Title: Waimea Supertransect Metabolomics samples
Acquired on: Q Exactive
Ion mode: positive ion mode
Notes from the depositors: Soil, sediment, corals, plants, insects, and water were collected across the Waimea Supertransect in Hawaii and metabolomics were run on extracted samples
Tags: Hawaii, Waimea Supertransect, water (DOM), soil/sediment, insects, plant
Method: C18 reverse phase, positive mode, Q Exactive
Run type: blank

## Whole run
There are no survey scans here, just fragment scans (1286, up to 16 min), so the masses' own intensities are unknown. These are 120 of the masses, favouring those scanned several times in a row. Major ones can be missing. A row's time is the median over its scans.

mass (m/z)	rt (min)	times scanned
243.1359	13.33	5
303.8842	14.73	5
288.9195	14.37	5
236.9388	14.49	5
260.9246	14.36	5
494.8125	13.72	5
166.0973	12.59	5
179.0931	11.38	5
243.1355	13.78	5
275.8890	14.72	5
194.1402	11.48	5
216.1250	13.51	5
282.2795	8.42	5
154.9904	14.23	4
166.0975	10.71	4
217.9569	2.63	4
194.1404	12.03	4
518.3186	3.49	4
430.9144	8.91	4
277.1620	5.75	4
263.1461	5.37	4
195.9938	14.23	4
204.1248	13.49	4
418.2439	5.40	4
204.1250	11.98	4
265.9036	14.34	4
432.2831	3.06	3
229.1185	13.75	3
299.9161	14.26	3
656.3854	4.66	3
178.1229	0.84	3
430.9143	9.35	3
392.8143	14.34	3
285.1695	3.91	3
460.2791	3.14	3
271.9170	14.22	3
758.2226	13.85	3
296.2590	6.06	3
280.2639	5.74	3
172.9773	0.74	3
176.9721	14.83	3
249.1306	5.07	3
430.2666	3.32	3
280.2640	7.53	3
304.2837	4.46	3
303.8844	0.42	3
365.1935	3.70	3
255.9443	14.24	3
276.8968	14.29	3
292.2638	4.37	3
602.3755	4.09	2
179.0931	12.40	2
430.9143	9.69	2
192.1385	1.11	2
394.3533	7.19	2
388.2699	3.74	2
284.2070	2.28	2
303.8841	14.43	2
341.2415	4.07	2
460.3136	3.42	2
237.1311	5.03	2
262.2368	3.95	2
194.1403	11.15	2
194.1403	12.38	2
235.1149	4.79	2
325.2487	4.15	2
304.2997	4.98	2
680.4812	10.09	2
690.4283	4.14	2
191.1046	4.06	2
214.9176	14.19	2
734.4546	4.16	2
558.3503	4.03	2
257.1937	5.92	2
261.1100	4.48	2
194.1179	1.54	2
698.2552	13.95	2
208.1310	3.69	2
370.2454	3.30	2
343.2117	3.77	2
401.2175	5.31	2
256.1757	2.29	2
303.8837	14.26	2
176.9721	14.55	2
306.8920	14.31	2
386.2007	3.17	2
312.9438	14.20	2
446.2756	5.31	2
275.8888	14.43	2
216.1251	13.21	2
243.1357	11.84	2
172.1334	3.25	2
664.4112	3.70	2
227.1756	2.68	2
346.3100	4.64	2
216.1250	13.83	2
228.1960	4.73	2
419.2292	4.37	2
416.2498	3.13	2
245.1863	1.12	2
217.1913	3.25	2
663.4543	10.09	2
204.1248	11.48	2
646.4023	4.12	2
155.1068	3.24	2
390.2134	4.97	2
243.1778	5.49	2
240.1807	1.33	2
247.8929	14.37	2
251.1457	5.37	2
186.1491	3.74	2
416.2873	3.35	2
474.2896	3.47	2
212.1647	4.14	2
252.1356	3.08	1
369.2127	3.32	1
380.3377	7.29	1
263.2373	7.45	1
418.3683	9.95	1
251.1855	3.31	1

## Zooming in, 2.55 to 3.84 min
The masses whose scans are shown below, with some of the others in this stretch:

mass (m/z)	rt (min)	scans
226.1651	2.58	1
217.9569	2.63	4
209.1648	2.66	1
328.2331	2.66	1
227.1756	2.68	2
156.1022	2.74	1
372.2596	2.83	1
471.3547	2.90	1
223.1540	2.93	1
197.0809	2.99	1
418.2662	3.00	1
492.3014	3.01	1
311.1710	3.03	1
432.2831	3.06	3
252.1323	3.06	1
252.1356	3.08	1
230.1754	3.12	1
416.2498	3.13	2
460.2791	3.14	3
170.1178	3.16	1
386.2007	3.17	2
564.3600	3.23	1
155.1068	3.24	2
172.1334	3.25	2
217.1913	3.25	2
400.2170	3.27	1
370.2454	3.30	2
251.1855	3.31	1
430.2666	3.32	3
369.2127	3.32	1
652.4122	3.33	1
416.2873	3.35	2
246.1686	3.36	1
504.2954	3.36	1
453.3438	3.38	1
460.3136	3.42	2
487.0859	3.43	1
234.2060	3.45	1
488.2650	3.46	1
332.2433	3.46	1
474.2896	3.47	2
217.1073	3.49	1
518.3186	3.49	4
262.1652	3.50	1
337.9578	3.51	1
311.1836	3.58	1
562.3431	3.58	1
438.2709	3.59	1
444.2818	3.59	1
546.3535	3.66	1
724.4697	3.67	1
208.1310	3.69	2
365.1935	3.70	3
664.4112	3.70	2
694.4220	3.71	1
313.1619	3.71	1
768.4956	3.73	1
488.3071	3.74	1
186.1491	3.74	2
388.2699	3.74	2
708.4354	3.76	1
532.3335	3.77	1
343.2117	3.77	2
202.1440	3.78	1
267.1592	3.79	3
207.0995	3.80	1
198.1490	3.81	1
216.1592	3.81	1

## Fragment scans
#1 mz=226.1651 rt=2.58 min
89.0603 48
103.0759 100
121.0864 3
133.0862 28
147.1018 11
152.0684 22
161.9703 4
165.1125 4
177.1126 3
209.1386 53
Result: [M+NH4]+ of C9H20O5, probably COCCOCCOCCOCCO. (p = 0.80). Likely class: Organooxygen compounds.
Possible structures for C9H20O5 [M+NH4]+ (probability):
COCCOCCOCCOCCO: 0.80
not listed: 0.20
Peaks:
209.1386 = C9H21O5+ (NH3 lost)
165.1125 = C7H17O4+ (C2H7NO lost)
147.1018 = C7H15O3+
133.0862 = C6H13O3+
103.0759 = C5H11O2+
89.0603 = C4H9O2+

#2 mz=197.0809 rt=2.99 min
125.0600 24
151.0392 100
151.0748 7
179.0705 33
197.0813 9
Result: [M+H]+ of C10H12O4; best candidate, uncertain: beta-Hydroxypropiovanillone, COc1cc(C(=O)CCO)ccc1O. (p = 0.59). Likely class: Organooxygen compounds.
Possible structures for C10H12O4 [M+H]+ (probability):
beta-Hydroxypropiovanillone, COc1cc(C(=O)CCO)ccc1O: 0.59
3-hydroxy-1-(3-hydroxy-4-methoxyphenyl)propan-1-one, COc1ccc(C(=O)CCO)cc1O: 0.03
not listed: 0.38
Peaks:
197.0813 = C10H13O4+ (precursor)
179.0705 = C10H11O3+ (H2O lost)
151.0392 = C8H7O3+ (C2H6O lost)
125.0600 = C7H9O2+ (C3H4O2 lost)

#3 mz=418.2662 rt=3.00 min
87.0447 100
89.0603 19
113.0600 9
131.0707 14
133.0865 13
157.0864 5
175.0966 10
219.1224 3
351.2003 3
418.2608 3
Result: Tentatively COC(O)COCCOCCOCCOCCOCCOCCOCCO or a related isomer (C17H36O10, [M+NH4]+). (p = 0.51).
Possible structures for C17H36O10 [M+NH4]+ (probability):
COC(O)COCCOCCOCCOCCOCCOCCOCCO: 0.17
not listed: 0.83
Peaks:
175.0966 = C8H15O4+
157.0864 = C8H13O3+
133.0865 = C6H13O3+
131.0707 = C6H11O3+
113.0600 = C6H9O2+
89.0603 = C4H9O2+
87.0447 = C4H7O2+

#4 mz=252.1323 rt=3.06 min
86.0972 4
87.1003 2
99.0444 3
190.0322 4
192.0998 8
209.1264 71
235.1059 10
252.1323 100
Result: Ion formula probably C10H19N3NaO3+. (p = 0.73).
Peaks:
252.1323 = C10H19N3NaO3+ (precursor)
235.1059 = C10H16N2NaO3+ (NH3 lost)
209.1264 = C9H18N2NaO2+ (HNCO lost)
192.0998 = C9H15NNaO2+ (CH4N2O lost)
99.0444 = C5H7O2+ (C5H12N3NaO lost)
86.0972 = C5H12N+ (C5H7N2NaO3 lost)

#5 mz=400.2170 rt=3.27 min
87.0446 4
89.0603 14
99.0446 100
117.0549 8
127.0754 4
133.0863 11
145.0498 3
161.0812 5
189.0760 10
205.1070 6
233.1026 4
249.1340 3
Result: Ion C16H34NO10+, likely [M+NH4]+ of C16H30O10; structure open. (p = 0.90).
Possible structures for C16H30O10 [M+NH4]+ (probability):
O=C(O)CCOCCOCCOCCOCCOCCOCCC(=O)O: 0.14
not listed: 0.86
Peaks:
189.0760 = C8H13O5+
161.0812 = C7H13O4+
133.0863 = C6H13O3+
127.0754 = C7H11O2+
117.0549 = C5H9O3+
99.0446 = C5H7O2+
89.0603 = C4H9O2+
87.0446 = C4H7O2+

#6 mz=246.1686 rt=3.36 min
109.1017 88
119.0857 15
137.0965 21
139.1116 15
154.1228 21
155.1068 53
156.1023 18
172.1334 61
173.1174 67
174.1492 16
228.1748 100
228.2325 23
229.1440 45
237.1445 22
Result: Ion formula probably C10H25NNaO4+. Another ion of the same compound would help confirm this. (p = 0.89).
Peaks:
174.1492 = C9H20NO2+
173.1174 = C9H17O3+
172.1334 = C9H18NO2+
155.1068 = C9H15O2+
154.1228 = C9H16NO+
139.1116 = C9H15O+
137.0965 = C9H13O+
119.0857 = C9H11+
109.1017 = C8H13+

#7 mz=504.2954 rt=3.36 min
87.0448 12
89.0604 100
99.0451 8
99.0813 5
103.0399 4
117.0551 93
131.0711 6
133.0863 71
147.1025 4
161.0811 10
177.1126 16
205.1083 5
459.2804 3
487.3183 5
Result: Candidate ion formulas, none certain: C28H42NO7+ 0.73. Top candidate: [M+NH4]+ of C28H38O7. If C28H42NO7+: assigned product ions: 205.1083 C9H17O5+, 161.0811 C7H13O4+, 131.0711 C6H11O3+, 117.0551 C5H9O3+, 99.0813 C6H11O+, 99.0451 C5H7O2+, 87.0448 C4H7O2+.

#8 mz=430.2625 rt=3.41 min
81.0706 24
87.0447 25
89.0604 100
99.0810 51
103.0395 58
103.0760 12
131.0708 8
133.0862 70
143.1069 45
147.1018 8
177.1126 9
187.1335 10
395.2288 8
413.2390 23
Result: Candidate ion formulas, none certain: C22H40NO5S+ 0.84. Top candidate: [M+NH4]+ of C22H36O5S. If C22H40NO5S+: assigned product ions: 413.2390 C22H37O5S+, 187.1335 C10H19O3+, 147.1018 C7H15O3+, 143.1069 C8H15O2+, 131.0708 C6H11O3+, 103.0760 C5H11O2+, 103.0395 C4H7O3+, 99.0810 C6H11O+, 87.0447 C4H7O2+, 81.0706 C6H9+.

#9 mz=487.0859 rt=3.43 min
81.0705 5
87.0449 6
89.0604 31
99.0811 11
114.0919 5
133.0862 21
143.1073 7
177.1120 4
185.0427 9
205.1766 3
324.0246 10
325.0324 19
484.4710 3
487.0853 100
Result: Likely Hyperoside, O=c1c(OC2OC(CO)C(O)C(O)C2O)c(-c2ccc(O)c(O)c2)oc2cc(O)cc(O)c12 or a close isomer (C21H20O12, [M+Na]+). (p = 0.85). Likely class: Flavonoids.
Possible structures for C21H20O12 [M+Na]+ (probability):
Hyperoside, O=c1c(OC2OC(CO)C(O)C(O)C2O)c(-c2ccc(O)c(O)c2)oc2cc(O)cc(O)c12: 0.31
not listed: 0.69
Peaks:
487.0853 = C21H20NaO12+ (precursor)
325.0324 = C15H10NaO7+ (C6H10O5 lost)
324.0246 = C15H9NaO7+•
185.0427 = C6H10NaO5+
133.0862 = C6H13O3+
99.0811 = C6H11O+
89.0604 = C4H9O2+
87.0449 = C4H7O2+
81.0705 = C6H9+

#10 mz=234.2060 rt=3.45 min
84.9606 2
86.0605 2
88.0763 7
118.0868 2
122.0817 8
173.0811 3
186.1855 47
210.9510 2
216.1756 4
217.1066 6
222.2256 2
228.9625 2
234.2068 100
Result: [M+H]+ of C12H27NO3; best candidate, uncertain: N,N-bis(2-hydroxyethyl)octan-1-amine oxide, CCCCCCCC[N+]([O-])(CCO)CCO. (p = 0.51).
Possible structures for C12H27NO3 [M+H]+ (probability):
N,N-bis(2-hydroxyethyl)octan-1-amine oxide, CCCCCCCC[N+]([O-])(CCO)CCO: 0.51
CCCCC(CC)C[N+]([O-])(CCO)CCO (in silico): 0.04
not listed: 0.45
Peaks:
234.2068 = C12H28NO3+ (precursor)
186.1855 = C11H24NO+ (CH4O2 lost)
122.0817 = C4H12NO3+ (C8H16 lost)
118.0868 = C5H12NO2+ (C7H16O lost)
88.0763 = C4H10NO+ (C8H18O2 lost)

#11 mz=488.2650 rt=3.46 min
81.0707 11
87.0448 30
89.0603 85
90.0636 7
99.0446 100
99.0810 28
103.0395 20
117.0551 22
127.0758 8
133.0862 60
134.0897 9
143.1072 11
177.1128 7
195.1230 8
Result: Candidate ion formulas, none certain: C27H38NO7+ 0.77. If C27H38NO7+: assigned ions: 195.1230 C8H19O5+, 143.1072 C8H15O2+, 127.0758 C7H11O2+, 117.0551 C5H9O3+, 103.0395 C4H7O3+, 99.0810 C6H11O+, 99.0446 C5H7O2+, 87.0448 C4H7O2+, 81.0707 C6H9+.

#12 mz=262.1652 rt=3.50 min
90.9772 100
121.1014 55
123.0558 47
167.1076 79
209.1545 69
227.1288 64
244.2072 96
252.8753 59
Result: Ion formula probably C12H24NO5+. Another ion of the same compound would help confirm this.

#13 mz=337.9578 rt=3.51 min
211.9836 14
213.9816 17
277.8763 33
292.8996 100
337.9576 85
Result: Reads as inorganic or metal-containing ion. (p = 0.80)

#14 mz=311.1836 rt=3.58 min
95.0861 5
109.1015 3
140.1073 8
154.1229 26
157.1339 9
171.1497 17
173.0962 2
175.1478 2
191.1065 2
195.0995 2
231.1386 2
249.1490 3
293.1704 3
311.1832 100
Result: The ion is C15H28NaO5+. Another ion of the same compound would help confirm this.

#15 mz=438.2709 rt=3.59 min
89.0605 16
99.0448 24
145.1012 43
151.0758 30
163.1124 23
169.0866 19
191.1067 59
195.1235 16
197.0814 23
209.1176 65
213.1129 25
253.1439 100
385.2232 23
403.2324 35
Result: Fragments with one fitting formula: 163.1124 C11H15O+, 145.1012 C11H13+, 99.0448 C5H7O2+, 89.0605 C4H9O2+. Often a marker: 89.0605 (polyethylene glycol unit); isomers are possible.

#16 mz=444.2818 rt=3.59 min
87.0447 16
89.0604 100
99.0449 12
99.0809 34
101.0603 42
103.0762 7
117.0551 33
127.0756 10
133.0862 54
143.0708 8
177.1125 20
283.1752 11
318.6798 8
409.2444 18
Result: Ion C19H42NO10+, likely [M+NH4]+ of C19H38O10; structure open. (p = 0.84).
Peaks:
409.2444 = C19H37O9+ (H2O + NH3 lost)
177.1125 = C8H17O4+
143.0708 = C7H11O3+
133.0862 = C6H13O3+
127.0756 = C7H11O2+
117.0551 = C5H9O3+
103.0762 = C5H11O2+
101.0603 = C5H9O2+
99.0809 = C6H11O+
99.0449 = C5H7O2+
89.0604 = C4H9O2+
87.0447 = C4H7O2+

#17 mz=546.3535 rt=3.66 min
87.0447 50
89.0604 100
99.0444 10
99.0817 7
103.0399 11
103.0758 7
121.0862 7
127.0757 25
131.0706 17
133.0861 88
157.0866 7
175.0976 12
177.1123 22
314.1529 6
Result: Candidate ion formulas, none certain: C26H54NNaO7P+ 0.82. Top candidate: [M+Na]+ of C26H54NO7P. If C26H54NNaO7P+: fragments: 175.0976 C8H15O4+, 157.0866 C8H13O3+, 131.0706 C6H11O3+, 127.0757 C7H11O2+, 121.0862 C5H13O3+, 103.0758 C5H11O2+, 103.0399 C4H7O3+, 99.0817 C6H11O+, 99.0444 C5H7O2+, 87.0447 C4H7O2+.

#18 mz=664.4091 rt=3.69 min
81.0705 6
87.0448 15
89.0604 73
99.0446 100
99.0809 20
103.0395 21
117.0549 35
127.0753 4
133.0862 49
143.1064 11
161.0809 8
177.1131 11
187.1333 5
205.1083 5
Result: Ion C29H62NO15+, likely [M+NH4]+ of C29H58O15; structure open. (p = 0.96).
Peaks:
205.1083 = C9H17O5+
187.1333 = C10H19O3+
177.1131 = C8H17O4+
161.0809 = C7H13O4+
143.1064 = C8H15O2+
133.0862 = C6H13O3+
117.0549 = C5H9O3+
103.0395 = C4H7O3+
99.0809 = C6H11O+
99.0446 = C5H7O2+
89.0604 = C4H9O2+
87.0448 = C4H7O2+
81.0705 = C6H9+

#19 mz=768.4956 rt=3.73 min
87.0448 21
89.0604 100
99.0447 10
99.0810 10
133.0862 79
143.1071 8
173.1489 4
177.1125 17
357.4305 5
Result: Ion C34H74NO17+, likely [M+NH4]+ of C34H70O17; structure open. (p = 0.91). Likely class: Organooxygen compounds.
Possible structures for C34H70O17 [M+NH4]+ (probability):
CCC(CO)(COCCOCCOCCOCCOCCOCCOCCO)COCCOCCOCCOCCOCCOCCOCCO (in silico): 0.07
CCC(COCCOCCOCCOCCO)(COCCOCCOCCOCCOCCO)COCCOCCOCCOCCOCCO (in silico): 0.04
not listed: 0.89
Peaks:
177.1125 = C8H17O4+
143.1071 = C8H15O2+
133.0862 = C6H13O3+
99.0810 = C6H11O+
99.0447 = C5H7O2+
89.0604 = C4H9O2+
87.0448 = C4H7O2+

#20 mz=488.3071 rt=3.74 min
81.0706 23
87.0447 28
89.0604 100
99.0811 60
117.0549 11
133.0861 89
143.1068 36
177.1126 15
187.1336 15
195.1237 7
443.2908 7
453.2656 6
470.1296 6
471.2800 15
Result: Ion C21H46NO11+, likely [M+NH4]+ of C21H42O11; structure open. (p = 0.93).
Peaks:
195.1237 = C8H19O5+
187.1336 = C10H19O3+
177.1126 = C8H17O4+
143.1068 = C8H15O2+
133.0861 = C6H13O3+
117.0549 = C5H9O3+
99.0811 = C6H11O+
89.0604 = C4H9O2+
87.0447 = C4H7O2+
81.0706 = C6H9+

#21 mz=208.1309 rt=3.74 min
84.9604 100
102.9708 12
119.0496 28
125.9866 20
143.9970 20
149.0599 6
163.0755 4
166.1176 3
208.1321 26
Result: The ion is C10H19NNaO2+. Another ion of the same compound would help confirm this. Some main peaks are unassigned, so the spectrum may be mixed.

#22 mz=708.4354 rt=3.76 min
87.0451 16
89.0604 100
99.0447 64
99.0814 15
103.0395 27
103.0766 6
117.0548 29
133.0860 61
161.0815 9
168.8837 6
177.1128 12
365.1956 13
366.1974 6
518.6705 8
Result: Ion C31H66NO16+, likely [M+NH4]+ of C31H62O16; structure open. (p = 0.85).
Peaks:
177.1128 = C8H17O4+
161.0815 = C7H13O4+
133.0860 = C6H13O3+
117.0548 = C5H9O3+
103.0766 = C5H11O2+
103.0395 = C4H7O3+
99.0814 = C6H11O+
99.0447 = C5H7O2+
89.0604 = C4H9O2+
87.0451 = C4H7O2+

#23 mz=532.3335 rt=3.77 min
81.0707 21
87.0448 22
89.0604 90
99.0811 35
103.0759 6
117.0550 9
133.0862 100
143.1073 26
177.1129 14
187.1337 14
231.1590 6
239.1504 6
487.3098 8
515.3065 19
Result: Ion C23H50NO12+, likely [M+NH4]+ of C23H46O12; structure open. (p = 0.96).
Peaks:
515.3065 = C23H47O12+ (NH3 lost)
239.1504 = C10H23O6+
187.1337 = C10H19O3+
177.1129 = C8H17O4+
143.1073 = C8H15O2+
133.0862 = C6H13O3+
117.0550 = C5H9O3+
103.0759 = C5H11O2+
99.0811 = C6H11O+
89.0604 = C4H9O2+
87.0448 = C4H7O2+
81.0707 = C6H9+

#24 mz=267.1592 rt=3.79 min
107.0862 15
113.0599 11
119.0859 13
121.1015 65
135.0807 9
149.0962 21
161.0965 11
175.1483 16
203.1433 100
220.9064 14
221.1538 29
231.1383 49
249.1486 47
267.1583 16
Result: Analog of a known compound (C=CC1(C)CC(O)C2(CCC3C(C)(C(=O)O)CCCC3(C)C2=O)C1); mass difference -68.0626, -C5H8. (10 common, 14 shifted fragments) That gives C15H22O4 ([M+H]+). The scaffold is a hypothesis.
Peaks:
267.1583 = C15H23O4+ (precursor)
249.1486 = C15H21O3+ (H2O lost)
231.1383 = C15H19O2+ (2 H2O lost)
221.1538 = C14H21O2+ (CH2O2 lost)
203.1433 = C14H19O+ (CH2O2 + H2O lost)
175.1483 = C13H19+ (C2H4O4 lost)
149.0962 = C10H13O+ (C5H10O3 lost)
121.1015 = C9H13+ (C6H10O4 lost)
119.0859 = C9H11+ (C6H12O4 lost)
113.0599 = C6H9O2+ (C9H14O2 lost)
107.0862 = C8H11+ (C7H12O4 lost)

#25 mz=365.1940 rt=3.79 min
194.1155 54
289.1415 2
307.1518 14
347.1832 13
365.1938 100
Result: Ion C18H30NaO6+, likely [M+Na]+ of C18H30O6; structure open. (p = 0.93).
Peaks:
365.1938 = C18H30NaO6+ (precursor)
347.1832 = C18H28NaO5+ (H2O lost)
307.1518 = C15H24NaO5+ (C3H6O lost)

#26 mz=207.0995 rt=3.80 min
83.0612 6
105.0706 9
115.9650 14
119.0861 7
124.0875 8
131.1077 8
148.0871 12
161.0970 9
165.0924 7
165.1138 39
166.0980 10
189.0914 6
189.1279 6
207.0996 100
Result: Fragments with one fitting formula: 166.0980 C8H12N3O+, 148.0871 C8H10N3+, 131.1077 C7H15O2+, 124.0875 C6H10N3+, 83.0612 C4H7N2+.

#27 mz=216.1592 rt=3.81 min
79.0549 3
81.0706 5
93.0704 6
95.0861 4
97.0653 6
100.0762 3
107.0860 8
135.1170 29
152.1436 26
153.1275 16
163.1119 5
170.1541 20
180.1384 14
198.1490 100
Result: Ion C11H22NO3+, likely [M+H]+ of C11H21NO3; structure open. (p = 1.00).
Possible structures for C11H21NO3 [M+H]+ (probability):
11-amino-11-oxoundecanoic acid, NC(=O)CCCCCCCCCC(=O)O (in silico): 0.19
11-amino-2-oxoundecanoic acid, NCCCCCCCCCC(=O)C(=O)O: 0.03
not listed: 0.78
Peaks:
198.1490 = C11H20NO2+ (H2O lost)
180.1384 = C11H18NO+ (2 H2O lost)
170.1541 = C10H20NO+ (CH2O2 lost)
163.1119 = C11H15O+ (2 H2O + NH3 lost)
153.1275 = C10H17O+ (CH5NO2 lost)
152.1436 = C10H18N+ (CH2O2 + H2O lost)
135.1170 = C10H15+
107.0860 = C8H11+
97.0653 = C6H9O+ (C5H13NO2 lost)
93.0704 = C7H9+
81.0706 = C6H9+ (C5H13NO3 lost)

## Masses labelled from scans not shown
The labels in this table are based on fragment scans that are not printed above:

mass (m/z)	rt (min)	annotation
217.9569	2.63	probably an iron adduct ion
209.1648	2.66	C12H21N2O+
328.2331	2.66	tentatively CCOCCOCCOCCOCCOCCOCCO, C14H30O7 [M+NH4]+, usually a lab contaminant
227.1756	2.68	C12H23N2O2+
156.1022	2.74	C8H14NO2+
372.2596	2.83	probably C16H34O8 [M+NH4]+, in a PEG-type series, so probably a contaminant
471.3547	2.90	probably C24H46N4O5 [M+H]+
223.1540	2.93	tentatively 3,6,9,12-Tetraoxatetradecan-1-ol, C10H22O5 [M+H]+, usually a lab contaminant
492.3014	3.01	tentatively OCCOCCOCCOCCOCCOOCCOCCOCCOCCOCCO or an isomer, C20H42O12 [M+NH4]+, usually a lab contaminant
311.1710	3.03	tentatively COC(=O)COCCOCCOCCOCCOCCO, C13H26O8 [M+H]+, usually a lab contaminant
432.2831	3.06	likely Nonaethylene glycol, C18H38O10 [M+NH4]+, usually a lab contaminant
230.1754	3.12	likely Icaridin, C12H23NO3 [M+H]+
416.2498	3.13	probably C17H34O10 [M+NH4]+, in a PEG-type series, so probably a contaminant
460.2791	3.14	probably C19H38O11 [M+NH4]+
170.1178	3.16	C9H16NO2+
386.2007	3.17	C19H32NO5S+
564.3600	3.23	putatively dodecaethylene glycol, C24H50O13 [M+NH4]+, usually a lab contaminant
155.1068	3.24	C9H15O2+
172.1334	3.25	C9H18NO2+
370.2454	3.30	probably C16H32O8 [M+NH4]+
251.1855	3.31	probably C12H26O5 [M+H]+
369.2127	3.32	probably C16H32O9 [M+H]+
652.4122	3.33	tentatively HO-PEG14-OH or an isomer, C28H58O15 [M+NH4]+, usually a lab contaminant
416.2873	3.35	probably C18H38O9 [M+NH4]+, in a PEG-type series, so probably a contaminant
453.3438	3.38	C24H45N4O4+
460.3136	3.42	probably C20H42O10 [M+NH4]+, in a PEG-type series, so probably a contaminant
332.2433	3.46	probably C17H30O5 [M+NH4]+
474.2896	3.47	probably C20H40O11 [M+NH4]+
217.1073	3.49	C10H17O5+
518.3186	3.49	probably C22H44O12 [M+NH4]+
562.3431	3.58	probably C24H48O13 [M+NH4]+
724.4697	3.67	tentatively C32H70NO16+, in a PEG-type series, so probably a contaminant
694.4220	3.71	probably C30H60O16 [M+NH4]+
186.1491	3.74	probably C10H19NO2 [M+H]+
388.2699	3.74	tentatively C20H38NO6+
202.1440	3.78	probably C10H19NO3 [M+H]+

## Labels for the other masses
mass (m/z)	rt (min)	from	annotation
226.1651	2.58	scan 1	likely COCCOCCOCCOCCO, C9H20O5 [M+NH4]+, usually a lab contaminant
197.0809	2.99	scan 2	tentatively beta-Hydroxypropiovanillone, C10H12O4 [M+H]+
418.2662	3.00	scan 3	tentatively COC(O)COCCOCCOCCOCCOCCOCCOCCO or an isomer, C17H36O10 [M+NH4]+, usually a lab contaminant
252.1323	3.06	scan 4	tentatively C10H19N3NaO3+
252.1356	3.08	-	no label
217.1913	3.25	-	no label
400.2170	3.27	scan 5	probably C16H30O10 [M+NH4]+
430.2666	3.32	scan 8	no label
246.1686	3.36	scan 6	tentatively C10H25NNaO4+
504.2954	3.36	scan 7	no label
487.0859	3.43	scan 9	likely Hyperoside or an isomer, C21H20O12 [M+Na]+
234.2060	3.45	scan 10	tentatively N,N-bis(2-hydroxyethyl)octan-1-amine oxide, C12H27NO3 [M+H]+, usually a lab contaminant
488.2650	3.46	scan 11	no label
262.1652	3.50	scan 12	tentatively C12H24NO5+
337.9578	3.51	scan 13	probably an inorganic or metal-containing ion
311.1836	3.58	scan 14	probably C15H28NaO5+
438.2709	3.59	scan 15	no label
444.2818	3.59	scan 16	probably C19H38O10 [M+NH4]+
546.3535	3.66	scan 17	no label
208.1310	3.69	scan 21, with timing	probably [M+Na]+ of the molecule that gives 186.1491 (C10H19NO2)
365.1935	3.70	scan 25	probably C18H30O6 [M+Na]+
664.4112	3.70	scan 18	probably C29H58O15 [M+NH4]+
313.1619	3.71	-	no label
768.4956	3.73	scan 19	probably C34H70O17 [M+NH4]+, in a PEG-type series, so probably a contaminant
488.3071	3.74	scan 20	probably C21H42O11 [M+NH4]+
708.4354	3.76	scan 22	probably C31H62O16 [M+NH4]+
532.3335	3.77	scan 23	probably C23H46O12 [M+NH4]+
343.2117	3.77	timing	probably [M+H]+ of the molecule that gives 365.1935 (C18H30O6)
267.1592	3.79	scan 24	probably C15H22O4 [M+H]+
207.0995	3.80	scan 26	no label
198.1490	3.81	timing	probably [M+H-H2O]+ of the molecule that gives 216.1592 (C11H21NO3)
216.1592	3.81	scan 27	probably C11H21NO3 [M+H]+

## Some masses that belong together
- At 3.70 min, 2 masses probably come from one molecule, C18H30O6: 365.1935 [M+Na]+ and 343.2117 [M+H]+.
- At 3.74 min, 2 masses probably come from one molecule, C10H19NO2: 186.1491 [M+H]+ and 208.1310 [M+Na]+.
- At 3.81 min, 2 masses probably come from one molecule, C11H21NO3: 216.1592 [M+H]+ and 198.1490 [M+H-H2O]+.